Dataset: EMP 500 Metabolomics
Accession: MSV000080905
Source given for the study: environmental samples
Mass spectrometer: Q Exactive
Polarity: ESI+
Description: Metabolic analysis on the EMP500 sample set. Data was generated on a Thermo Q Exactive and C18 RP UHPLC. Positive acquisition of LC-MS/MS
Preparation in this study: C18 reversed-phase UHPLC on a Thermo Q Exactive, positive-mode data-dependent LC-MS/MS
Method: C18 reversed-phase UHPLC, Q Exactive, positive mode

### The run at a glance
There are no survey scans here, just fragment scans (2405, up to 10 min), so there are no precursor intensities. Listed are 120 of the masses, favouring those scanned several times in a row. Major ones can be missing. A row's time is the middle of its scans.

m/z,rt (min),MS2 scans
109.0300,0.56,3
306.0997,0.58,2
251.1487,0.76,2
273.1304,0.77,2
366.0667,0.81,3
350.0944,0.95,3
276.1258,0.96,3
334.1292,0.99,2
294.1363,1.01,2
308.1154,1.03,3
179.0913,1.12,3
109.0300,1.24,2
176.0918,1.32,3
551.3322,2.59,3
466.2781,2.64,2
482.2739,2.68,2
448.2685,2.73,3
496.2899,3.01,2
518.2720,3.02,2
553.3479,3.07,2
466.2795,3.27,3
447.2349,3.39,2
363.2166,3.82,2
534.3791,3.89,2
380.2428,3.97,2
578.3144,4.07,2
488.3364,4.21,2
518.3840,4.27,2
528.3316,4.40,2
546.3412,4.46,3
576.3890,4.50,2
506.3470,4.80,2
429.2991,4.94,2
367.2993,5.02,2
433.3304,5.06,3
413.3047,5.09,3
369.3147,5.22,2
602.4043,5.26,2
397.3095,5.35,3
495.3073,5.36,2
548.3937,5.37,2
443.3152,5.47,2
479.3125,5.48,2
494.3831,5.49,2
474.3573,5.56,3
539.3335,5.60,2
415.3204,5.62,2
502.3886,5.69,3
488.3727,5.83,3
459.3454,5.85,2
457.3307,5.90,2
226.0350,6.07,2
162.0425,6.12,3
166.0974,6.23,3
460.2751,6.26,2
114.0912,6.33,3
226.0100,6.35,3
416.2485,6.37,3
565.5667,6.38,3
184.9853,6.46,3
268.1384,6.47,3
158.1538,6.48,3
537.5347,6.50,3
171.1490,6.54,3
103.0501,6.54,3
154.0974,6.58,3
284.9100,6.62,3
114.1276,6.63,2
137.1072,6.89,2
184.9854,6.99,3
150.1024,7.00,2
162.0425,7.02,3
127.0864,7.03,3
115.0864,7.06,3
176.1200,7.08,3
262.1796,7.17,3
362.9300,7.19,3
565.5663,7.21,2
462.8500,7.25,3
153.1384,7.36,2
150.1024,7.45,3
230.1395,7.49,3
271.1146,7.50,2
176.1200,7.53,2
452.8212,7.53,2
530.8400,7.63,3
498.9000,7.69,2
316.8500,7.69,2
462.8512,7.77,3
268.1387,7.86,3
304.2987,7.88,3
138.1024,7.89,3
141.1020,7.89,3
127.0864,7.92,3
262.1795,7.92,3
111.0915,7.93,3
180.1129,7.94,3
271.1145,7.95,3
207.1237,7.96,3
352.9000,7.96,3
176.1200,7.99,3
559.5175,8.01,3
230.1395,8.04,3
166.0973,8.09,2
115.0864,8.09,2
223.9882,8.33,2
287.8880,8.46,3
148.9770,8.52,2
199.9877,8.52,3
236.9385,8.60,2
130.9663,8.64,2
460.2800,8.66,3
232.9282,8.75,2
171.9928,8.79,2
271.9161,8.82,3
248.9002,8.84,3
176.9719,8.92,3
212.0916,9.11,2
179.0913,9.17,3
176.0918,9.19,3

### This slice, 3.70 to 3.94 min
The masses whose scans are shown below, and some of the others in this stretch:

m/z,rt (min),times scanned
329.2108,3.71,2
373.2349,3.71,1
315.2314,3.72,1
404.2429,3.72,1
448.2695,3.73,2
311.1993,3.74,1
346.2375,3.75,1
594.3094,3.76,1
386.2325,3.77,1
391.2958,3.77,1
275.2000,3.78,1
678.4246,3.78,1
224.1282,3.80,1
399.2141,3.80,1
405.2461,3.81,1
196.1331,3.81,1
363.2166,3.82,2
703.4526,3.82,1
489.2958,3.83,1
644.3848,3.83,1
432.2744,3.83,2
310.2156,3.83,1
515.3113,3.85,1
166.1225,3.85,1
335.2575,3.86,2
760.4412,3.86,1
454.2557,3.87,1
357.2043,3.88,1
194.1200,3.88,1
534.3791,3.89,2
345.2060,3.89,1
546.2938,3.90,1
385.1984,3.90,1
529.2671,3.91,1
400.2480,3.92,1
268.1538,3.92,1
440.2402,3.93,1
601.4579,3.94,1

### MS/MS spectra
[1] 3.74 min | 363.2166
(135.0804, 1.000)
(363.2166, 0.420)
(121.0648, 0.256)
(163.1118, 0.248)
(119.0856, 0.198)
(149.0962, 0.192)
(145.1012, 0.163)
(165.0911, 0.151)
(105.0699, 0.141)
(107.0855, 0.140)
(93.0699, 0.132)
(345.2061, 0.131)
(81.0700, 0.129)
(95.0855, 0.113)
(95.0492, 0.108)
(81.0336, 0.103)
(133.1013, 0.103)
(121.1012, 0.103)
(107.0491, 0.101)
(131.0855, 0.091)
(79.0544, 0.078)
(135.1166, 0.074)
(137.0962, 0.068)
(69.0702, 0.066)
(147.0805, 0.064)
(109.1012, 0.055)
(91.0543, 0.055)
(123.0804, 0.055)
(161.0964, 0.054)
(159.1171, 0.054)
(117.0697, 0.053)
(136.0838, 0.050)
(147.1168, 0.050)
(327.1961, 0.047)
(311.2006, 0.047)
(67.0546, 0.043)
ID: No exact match. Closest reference: 5-[2-(furan-3-yl)ethyl]-8a-(hydroxymethyl)-5,6-dimethyl-3,4,4a,6,7,8-hexahydronaphthalene-1-carboxylic acid, CC1CCC2(CO)C(C(=O)O)=CCCC2C1(C)CCc1ccoc1 ([M+H]+ 333.2060), shifted by +30.0106 (+CH2O). Ion C21H31O5+, neutral C21H30O5. The scaffold is a hypothesis.
Fragment ions:
363.2166 = precursor
345.2061 = C21H29O4+ loss of H2O
327.1961 = C21H27O3+ loss of 2 H2O
165.0911 = C10H13O2+
163.1118 = C11H15O+
161.0964 = C11H13O+
159.1171 = C12H15+
149.0962 = C10H13O+
147.1168 = C11H15+
147.0805 = C10H11O+
145.1012 = C11H13+
137.0962 = C9H13O+
135.1166 = C10H15+
135.0804 = C9H11O+
133.1013 = C10H13+
131.0855 = C10H11+
123.0804 = C8H11O+
121.1012 = C9H13+
121.0648 = C8H9O+
119.0856 = C9H11+
117.0697 = C9H9+
109.1012 = C8H13+
107.0855 = C8H11+
107.0491 = C7H7O+
105.0699 = C8H9+
95.0855 = C7H11+
95.0492 = C6H7O+
93.0699 = C7H9+
91.0543 = C7H7+
81.0700 = C6H9+
81.0336 = C5H5O+
79.0544 = C6H7+

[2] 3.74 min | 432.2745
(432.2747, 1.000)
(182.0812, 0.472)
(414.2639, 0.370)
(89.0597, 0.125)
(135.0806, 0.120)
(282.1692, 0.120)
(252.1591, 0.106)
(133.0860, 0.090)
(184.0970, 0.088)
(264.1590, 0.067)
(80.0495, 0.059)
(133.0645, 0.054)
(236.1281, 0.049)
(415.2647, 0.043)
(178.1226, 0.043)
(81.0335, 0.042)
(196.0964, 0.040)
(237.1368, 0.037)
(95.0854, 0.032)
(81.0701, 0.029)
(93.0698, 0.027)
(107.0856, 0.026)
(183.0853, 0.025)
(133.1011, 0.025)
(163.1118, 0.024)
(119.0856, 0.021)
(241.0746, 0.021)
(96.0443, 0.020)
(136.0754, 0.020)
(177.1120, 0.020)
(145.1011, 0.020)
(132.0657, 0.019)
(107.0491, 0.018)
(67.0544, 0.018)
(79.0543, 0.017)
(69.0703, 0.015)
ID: The ion is C25H38NO5+.
Fragment ions:
432.2747 = precursor
414.2639 = C25H36NO4+ loss of H2O
282.1692 = C15H24NO4+
264.1590 = C15H22NO3+
252.1591 = C14H22NO3+
236.1281 = C13H18NO3+
196.0964 = C10H14NO3+
184.0970 = C9H14NO3+
182.0812 = C9H12NO3+
178.1226 = C11H16NO+
163.1118 = C11H15O+
145.1011 = C11H13+
136.0754 = C8H10NO+
135.0806 = C9H11O+
133.1011 = C10H13+
133.0645 = C9H9O+
119.0856 = C9H11+
107.0856 = C8H11+
96.0443 = C5H6NO+
95.0854 = C7H11+
93.0698 = C7H9+
81.0701 = C6H9+
81.0335 = C5H5O+
80.0495 = C5H6N+

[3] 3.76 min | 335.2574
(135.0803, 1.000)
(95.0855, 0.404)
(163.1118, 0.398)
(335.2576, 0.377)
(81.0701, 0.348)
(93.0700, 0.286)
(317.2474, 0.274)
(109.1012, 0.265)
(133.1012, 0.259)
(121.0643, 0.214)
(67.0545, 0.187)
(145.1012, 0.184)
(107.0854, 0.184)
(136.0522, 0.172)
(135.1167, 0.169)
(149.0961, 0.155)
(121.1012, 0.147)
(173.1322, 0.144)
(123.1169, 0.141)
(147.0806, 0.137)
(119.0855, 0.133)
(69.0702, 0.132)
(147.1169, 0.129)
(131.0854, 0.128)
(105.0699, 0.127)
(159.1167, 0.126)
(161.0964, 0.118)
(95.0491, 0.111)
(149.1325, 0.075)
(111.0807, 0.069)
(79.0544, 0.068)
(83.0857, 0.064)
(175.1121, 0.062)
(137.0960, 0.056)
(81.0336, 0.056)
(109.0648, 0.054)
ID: The ion is C21H35O3+.
Fragment ions:
335.2576 = precursor
317.2474 = C21H33O2+ loss of H2O
175.1121 = C12H15O+
173.1322 = C13H17+
163.1118 = C11H15O+
161.0964 = C11H13O+
159.1167 = C12H15+
149.1325 = C11H17+
149.0961 = C10H13O+
147.1169 = C11H15+
147.0806 = C10H11O+
145.1012 = C11H13+
137.0960 = C9H13O+
136.0522 = C8H8O2+•
135.1167 = C10H15+
135.0803 = C9H11O+
133.1012 = C10H13+
131.0854 = C10H11+
123.1169 = C9H15+
121.1012 = C9H13+
121.0643 = C8H9O+
119.0855 = C9H11+
111.0807 = C7H11O+
109.1012 = C8H13+
109.0648 = C7H9O+
107.0854 = C8H11+
105.0699 = C8H9+
95.0855 = C7H11+
95.0491 = C6H7O+
93.0700 = C7H9+
83.0857 = C6H11+
81.0701 = C6H9+
81.0336 = C5H5O+
79.0544 = C6H7+
69.0702 = C5H9+
67.0545 = C5H7+

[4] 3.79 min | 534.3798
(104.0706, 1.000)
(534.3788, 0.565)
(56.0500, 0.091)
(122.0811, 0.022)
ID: Best ion formula, uncertain: C31H52NO6+.
Fragment ions:
534.3788 = precursor
104.0706 = C4H10NO2+
56.0500 = C3H6N+

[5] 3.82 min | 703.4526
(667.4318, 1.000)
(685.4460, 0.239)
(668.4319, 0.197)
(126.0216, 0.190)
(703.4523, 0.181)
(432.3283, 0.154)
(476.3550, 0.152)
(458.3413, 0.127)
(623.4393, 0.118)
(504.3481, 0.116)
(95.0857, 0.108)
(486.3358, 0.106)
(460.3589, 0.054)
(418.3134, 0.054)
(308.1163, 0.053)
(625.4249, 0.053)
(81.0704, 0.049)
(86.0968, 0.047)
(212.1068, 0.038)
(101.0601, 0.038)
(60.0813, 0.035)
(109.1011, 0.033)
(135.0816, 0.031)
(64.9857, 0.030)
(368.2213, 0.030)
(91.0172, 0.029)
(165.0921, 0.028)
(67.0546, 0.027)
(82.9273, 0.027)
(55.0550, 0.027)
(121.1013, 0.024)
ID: Neutral losses: 2 H2O to 667.4318. By mass alone: 95.0857 C7H11+.

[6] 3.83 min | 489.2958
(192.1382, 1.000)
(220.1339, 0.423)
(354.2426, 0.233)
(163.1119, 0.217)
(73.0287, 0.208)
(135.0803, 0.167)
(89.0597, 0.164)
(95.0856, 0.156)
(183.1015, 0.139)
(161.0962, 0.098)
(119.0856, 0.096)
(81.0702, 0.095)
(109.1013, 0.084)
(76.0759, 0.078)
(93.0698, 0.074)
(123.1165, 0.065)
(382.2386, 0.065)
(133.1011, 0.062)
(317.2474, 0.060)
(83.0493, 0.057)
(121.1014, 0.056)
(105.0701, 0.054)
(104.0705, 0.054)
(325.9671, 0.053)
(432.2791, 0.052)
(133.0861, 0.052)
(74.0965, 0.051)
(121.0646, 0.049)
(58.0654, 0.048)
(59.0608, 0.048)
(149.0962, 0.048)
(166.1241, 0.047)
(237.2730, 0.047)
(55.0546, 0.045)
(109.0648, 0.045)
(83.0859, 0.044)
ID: Best ion formula, uncertain: C27H41N2O6+.
Candidates for C27H40N2O6 [M+H]+, with the chance of each:
CCOC(=O)C(CCC1CCCCC1)C1C(=O)N(CC(=O)OC(C)(C)C)c2ccccc2OC1N, p=0.12
something else, p=0.88
Fragment ions:
382.2386 = C24H32NO3+
354.2426 = C23H32NO2+
317.2474 = C21H33O2+
220.1339 = C13H18NO2+
192.1382 = C12H18NO+
183.1015 = C10H15O3+
163.1119 = C11H15O+
161.0962 = C11H13O+
149.0962 = C10H13O+
135.0803 = C9H11O+
133.1011 = C10H13+
123.1165 = C9H15+
121.1014 = C9H13+
121.0646 = C8H9O+
119.0856 = C9H11+
109.1013 = C8H13+
109.0648 = C7H9O+
105.0701 = C8H9+
104.0705 = C4H10NO2+
95.0856 = C7H11+
93.0698 = C7H9+
83.0859 = C6H11+
83.0493 = C5H7O+
81.0702 = C6H9+
76.0759 = C3H10NO+
74.0965 = C4H12N+
73.0287 = C3H5O2+
59.0608 = C2H7N2+
58.0654 = C3H8N+
55.0546 = C4H7+

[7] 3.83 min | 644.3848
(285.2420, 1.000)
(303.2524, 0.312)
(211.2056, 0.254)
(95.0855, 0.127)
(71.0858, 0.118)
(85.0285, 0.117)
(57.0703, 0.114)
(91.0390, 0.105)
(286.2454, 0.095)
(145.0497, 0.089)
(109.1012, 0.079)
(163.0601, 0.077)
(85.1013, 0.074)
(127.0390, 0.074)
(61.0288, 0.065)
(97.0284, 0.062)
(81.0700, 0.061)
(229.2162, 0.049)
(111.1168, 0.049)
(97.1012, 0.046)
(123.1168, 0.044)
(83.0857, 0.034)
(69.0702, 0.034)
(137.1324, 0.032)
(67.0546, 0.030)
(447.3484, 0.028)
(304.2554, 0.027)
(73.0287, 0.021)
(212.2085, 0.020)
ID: Best ion formula, uncertain: C29H58NO14+.
Fragment ions:
303.2524 = C17H35O4+
285.2420 = C17H33O3+
229.2162 = C14H29O2+
211.2056 = C14H27O+
163.0601 = C6H11O5+
145.0497 = C6H9O4+
127.0390 = C6H7O3+
123.1168 = C9H15+
111.1168 = C8H15+
109.1012 = C8H13+
97.1012 = C7H13+
97.0284 = C5H5O2+
95.0855 = C7H11+
91.0390 = C3H7O3+
85.1013 = C6H13+
85.0285 = C4H5O2+
81.0700 = C6H9+
71.0858 = C5H11+
61.0288 = C2H5O2+
57.0703 = C4H9+

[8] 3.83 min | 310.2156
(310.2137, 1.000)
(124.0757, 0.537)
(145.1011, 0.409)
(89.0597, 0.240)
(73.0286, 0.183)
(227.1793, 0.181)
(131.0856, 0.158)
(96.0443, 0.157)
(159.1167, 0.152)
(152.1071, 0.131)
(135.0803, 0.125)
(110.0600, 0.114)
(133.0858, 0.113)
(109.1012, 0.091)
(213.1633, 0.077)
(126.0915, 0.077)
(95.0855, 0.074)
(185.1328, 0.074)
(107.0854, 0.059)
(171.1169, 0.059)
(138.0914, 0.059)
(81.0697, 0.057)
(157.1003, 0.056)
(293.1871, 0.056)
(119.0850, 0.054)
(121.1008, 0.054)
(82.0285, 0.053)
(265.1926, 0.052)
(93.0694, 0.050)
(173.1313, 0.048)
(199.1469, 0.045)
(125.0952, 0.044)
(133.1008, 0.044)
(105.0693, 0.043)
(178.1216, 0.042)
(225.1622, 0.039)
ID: By mass alone: 171.1169 C13H15+, 159.1167 C12H15+, 152.1071 C9H14NO+, 145.1011 C11H13+, 138.0914 C8H12NO+, 135.0803 C9H11O+, 133.1008 C10H13+, 133.0858 C6H13O3+, 131.0856 C10H11+, 126.0915 C7H12NO+, 124.0757 C7H10NO+, 121.1008 C9H13+, 119.0850 C9H11+, 110.0600 C6H8NO+, 109.1012 C8H13+, 107.0854 C8H11+, 105.0693 C8H9+, 96.0443 C5H6NO+, 95.0855 C7H11+, 93.0694 C7H9+, 89.0597 C4H9O2+, 82.0285 C4H4NO+, 81.0697 C6H9+, 73.0286 C3H5O2+. Commonly read as 133.0858 (polyethylene glycol unit), 89.0597 (polyethylene glycol unit), though other structures fit.

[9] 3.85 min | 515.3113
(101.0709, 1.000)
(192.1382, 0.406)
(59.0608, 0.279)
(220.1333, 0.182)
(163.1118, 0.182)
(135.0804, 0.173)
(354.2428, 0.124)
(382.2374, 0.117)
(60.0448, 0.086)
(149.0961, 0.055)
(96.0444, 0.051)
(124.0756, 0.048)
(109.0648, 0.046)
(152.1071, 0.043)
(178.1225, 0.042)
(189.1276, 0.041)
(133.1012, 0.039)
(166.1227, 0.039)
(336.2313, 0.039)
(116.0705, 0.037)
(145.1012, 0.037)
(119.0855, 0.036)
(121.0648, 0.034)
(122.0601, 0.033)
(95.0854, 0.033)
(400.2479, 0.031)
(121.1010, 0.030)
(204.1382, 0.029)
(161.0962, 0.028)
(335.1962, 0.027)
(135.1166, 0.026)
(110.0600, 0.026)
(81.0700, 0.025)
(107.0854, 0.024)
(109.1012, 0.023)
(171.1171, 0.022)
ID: Best ion formula, uncertain: C29H43N2O6+.
Fragment ions:
382.2374 = C24H32NO3+
354.2428 = C23H32NO2+
220.1333 = C13H18NO2+
192.1382 = C12H18NO+
189.1276 = C13H17O+
178.1225 = C11H16NO+
163.1118 = C11H15O+
152.1071 = C9H14NO+
149.0961 = C10H13O+
135.0804 = C9H11O+
124.0756 = C7H10NO+
109.0648 = C7H9O+
101.0709 = C4H9N2O+
96.0444 = C5H6NO+
60.0448 = C2H6NO+
59.0608 = C2H7N2+

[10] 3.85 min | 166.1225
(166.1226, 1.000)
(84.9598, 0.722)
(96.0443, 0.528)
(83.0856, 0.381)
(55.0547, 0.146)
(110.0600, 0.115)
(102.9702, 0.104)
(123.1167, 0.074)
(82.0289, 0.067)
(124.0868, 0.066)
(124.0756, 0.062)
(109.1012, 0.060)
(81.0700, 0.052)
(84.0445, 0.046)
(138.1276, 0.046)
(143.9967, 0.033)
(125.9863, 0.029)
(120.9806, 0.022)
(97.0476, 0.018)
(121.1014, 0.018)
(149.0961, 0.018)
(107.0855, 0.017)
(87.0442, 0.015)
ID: The ion is C10H16NO+.
Fragment ions:
166.1226 = precursor
138.1276 = C9H16N+ loss of CO
124.0756 = C7H10NO+ loss of C3H6
123.1167 = C9H15+ loss of HNCO
110.0600 = C6H8NO+ loss of C4H8
109.1012 = C8H13+ loss of C2H3NO
96.0443 = C5H6NO+ loss of C5H10
84.0445 = C4H6NO+ loss of C6H10
83.0856 = C6H11+ loss of C4H5NO
82.0289 = C4H4NO+ loss of C6H12
81.0700 = C6H9+ loss of C4H7NO
55.0547 = C4H7+

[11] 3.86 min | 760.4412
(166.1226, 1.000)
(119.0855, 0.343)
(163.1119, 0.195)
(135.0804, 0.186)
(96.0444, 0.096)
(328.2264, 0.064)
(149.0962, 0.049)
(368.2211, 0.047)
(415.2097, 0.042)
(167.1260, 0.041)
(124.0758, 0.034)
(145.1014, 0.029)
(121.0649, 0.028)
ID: By mass alone: 166.1226 C10H16NO+, 163.1119 C11H15O+, 135.0804 C9H11O+, 119.0855 C9H11+, 96.0444 C5H6NO+.

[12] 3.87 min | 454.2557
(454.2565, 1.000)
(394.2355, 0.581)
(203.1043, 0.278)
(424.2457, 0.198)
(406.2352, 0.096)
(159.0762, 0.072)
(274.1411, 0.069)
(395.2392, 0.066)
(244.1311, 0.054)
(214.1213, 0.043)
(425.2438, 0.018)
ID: Best ion formula, uncertain: C25H37NNaO5+.
Fragment ions:
454.2565 = precursor
424.2457 = C24H35NNaO4+ loss of CH2O
406.2352 = C24H33NNaO3+ loss of CH4O2
394.2355 = C23H33NNaO3+ loss of C2H4O2
274.1411 = C14H21NNaO3+
244.1311 = C13H19NNaO2+
214.1213 = C12H17NNaO+
203.1043 = C11H16NaO2+

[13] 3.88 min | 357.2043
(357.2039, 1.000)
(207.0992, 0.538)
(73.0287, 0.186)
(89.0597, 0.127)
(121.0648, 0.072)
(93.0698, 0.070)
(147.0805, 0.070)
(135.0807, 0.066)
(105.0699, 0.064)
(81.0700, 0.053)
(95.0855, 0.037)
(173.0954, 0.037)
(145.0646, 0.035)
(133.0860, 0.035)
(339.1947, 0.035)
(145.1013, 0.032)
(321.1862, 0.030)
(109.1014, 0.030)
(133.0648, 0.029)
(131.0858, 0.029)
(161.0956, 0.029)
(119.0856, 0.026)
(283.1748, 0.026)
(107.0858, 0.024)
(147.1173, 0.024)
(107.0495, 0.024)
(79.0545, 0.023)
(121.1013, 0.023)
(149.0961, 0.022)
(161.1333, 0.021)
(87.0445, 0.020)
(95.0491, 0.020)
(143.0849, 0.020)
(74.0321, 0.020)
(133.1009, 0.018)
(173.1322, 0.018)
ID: The ion is C22H29O4+. A better scan would help confirm this.
Fragment ions:
357.2039 = precursor
339.1947 = C22H27O3+ loss of H2O
321.1862 = C22H25O2+ loss of 2 H2O
173.0954 = C12H13O+
161.0956 = C11H13O+
149.0961 = C10H13O+
147.1173 = C11H15+
147.0805 = C10H11O+
145.1013 = C11H13+
145.0646 = C10H9O+
135.0807 = C9H11O+
133.0648 = C9H9O+
131.0858 = C10H11+
121.1013 = C9H13+
121.0648 = C8H9O+
119.0856 = C9H11+
109.1014 = C8H13+
107.0858 = C8H11+
107.0495 = C7H7O+
105.0699 = C8H9+
95.0855 = C7H11+
93.0698 = C7H9+
81.0700 = C6H9+
79.0545 = C6H7+
73.0287 = C3H5O2+

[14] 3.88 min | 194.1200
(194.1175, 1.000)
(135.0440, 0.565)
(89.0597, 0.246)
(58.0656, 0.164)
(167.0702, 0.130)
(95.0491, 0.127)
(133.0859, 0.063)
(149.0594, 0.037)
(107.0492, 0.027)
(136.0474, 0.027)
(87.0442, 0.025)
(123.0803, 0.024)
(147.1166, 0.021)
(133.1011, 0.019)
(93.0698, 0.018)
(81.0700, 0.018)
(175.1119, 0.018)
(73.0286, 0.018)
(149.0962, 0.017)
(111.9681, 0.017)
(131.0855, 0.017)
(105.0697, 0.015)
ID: Ion C11H16NO2+, likely [M+H]+ of C11H15NO2; structure open.
Candidates for C11H15NO2 [M+H]+, with the chance of each:
Butyl 4-aminobenzoate, CCCCOC(=O)c1ccc(N)cc1, p=0.20
pentyl pyridine-4-carboxylate, CCCCCOC(=O)c1ccncc1, p=0.04
something else, p=0.76
Fragment ions:
194.1175 = precursor
149.0594 = C9H9O2+ loss of C2H7N
135.0440 = C8H7O2+ loss of C3H9N
123.0803 = C8H11O+ loss of C3H5NO
107.0492 = C7H7O+ loss of C4H9NO
95.0491 = C6H7O+ loss of C5H9NO
87.0442 = C4H7O2+
58.0656 = C3H8N+

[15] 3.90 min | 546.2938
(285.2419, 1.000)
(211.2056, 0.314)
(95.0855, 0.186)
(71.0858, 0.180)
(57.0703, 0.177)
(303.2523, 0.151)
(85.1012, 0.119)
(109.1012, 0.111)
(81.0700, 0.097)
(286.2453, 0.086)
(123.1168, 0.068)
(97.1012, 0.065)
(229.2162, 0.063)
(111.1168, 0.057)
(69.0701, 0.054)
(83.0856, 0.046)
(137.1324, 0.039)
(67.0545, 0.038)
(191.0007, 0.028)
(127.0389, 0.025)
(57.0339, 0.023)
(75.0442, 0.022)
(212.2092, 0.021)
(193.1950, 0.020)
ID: A weak lead: SQMG 14:0, C23H44O11S, [M+NH4]+.
Fragment ions:
303.2523 = C17H35O4+
285.2419 = C17H33O3+
229.2162 = C14H29O2+
211.2056 = C14H27O+
123.1168 = C9H15+
111.1168 = C8H15+
109.1012 = C8H13+
97.1012 = C7H13+
95.0855 = C7H11+
85.1012 = C6H13+
83.0856 = C6H11+
81.0700 = C6H9+
71.0858 = C5H11+
69.0701 = C5H9+
57.0703 = C4H9+

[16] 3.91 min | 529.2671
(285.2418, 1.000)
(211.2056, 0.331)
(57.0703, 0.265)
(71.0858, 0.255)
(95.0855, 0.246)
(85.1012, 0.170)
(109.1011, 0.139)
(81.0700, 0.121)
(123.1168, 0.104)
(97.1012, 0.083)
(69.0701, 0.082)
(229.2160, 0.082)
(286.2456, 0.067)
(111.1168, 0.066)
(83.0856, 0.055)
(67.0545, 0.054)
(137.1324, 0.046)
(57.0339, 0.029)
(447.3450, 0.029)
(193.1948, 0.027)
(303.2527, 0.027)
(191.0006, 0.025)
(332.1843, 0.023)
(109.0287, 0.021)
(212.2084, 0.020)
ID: Comes out with scan 15, and together they fit one molecule, C23H44O11S, as [M+NH4]+ there and [M+H]+ here. Probably SQMG 14:0, C23H44O11S, as [M+H]+.
Fragment ions:
285.2418 = C17H33O3+
229.2160 = C14H29O2+
211.2056 = C14H27O+
137.1324 = C10H17+
123.1168 = C9H15+
111.1168 = C8H15+
109.1011 = C8H13+
97.1012 = C7H13+
95.0855 = C7H11+
85.1012 = C6H13+
83.0856 = C6H11+
81.0700 = C6H9+
71.0858 = C5H11+
69.0701 = C5H9+
67.0545 = C5H7+
57.0703 = C4H9+

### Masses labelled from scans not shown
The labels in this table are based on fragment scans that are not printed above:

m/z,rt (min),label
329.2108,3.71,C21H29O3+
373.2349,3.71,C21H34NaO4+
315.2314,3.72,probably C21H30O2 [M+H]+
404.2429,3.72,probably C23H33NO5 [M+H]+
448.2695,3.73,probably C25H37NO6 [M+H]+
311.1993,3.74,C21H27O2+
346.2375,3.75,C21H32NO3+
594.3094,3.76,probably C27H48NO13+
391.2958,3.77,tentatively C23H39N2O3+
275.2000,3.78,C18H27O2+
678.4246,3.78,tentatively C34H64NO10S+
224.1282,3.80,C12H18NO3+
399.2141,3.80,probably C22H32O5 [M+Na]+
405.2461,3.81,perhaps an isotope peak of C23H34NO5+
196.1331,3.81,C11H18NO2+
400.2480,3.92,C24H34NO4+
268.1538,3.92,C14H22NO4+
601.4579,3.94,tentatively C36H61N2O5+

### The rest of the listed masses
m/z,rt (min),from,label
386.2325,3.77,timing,probably [M+H-H2O]+ of the molecule that gives 404.2429 (C23H33NO5)
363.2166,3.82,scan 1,probably C21H30O5 [M+H]+
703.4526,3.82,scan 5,unassigned
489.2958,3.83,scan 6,tentatively C27H41N2O6+
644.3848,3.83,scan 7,tentatively C29H58NO14+
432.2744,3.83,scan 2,C25H38NO5+
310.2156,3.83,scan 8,unassigned
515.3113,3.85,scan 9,tentatively C29H43N2O6+
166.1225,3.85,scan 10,C10H16NO+
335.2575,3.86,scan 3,C21H35O3+
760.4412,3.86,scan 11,unassigned
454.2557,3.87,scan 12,tentatively C25H37NNaO5+
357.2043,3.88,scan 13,probably C22H29O4+
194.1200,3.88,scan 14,probably C11H15NO2 [M+H]+
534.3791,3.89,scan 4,tentatively C31H52NO6+
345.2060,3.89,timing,probably [M+H-H2O]+ of the molecule that gives 363.2166 (C21H30O5)
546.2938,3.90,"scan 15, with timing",probably [M+NH4]+ of the molecule that gives 529.2671 (likely SQMG 14:0)
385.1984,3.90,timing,probably [M+Na]+ of the molecule that gives 363.2166 (C21H30O5)
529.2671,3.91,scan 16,"likely SQMG 14:0, C23H44O11S [M+H]+"
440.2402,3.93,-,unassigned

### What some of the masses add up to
- At 3.72 min, 2 masses probably come from one molecule, C23H33NO5: 404.2429 [M+H]+ and 386.2325 [M+H-H2O]+.
- At 3.82 min, 3 masses probably come from one molecule, C21H30O5: 363.2166 [M+H]+, 385.1984 [M+Na]+ and 345.2060 [M+H-H2O]+.
- At 3.91 min, 2 masses probably come from one molecule, likely SQMG 14:0 (C23H44O11S): 529.2671 [M+H]+ and 546.2938 [M+NH4]+.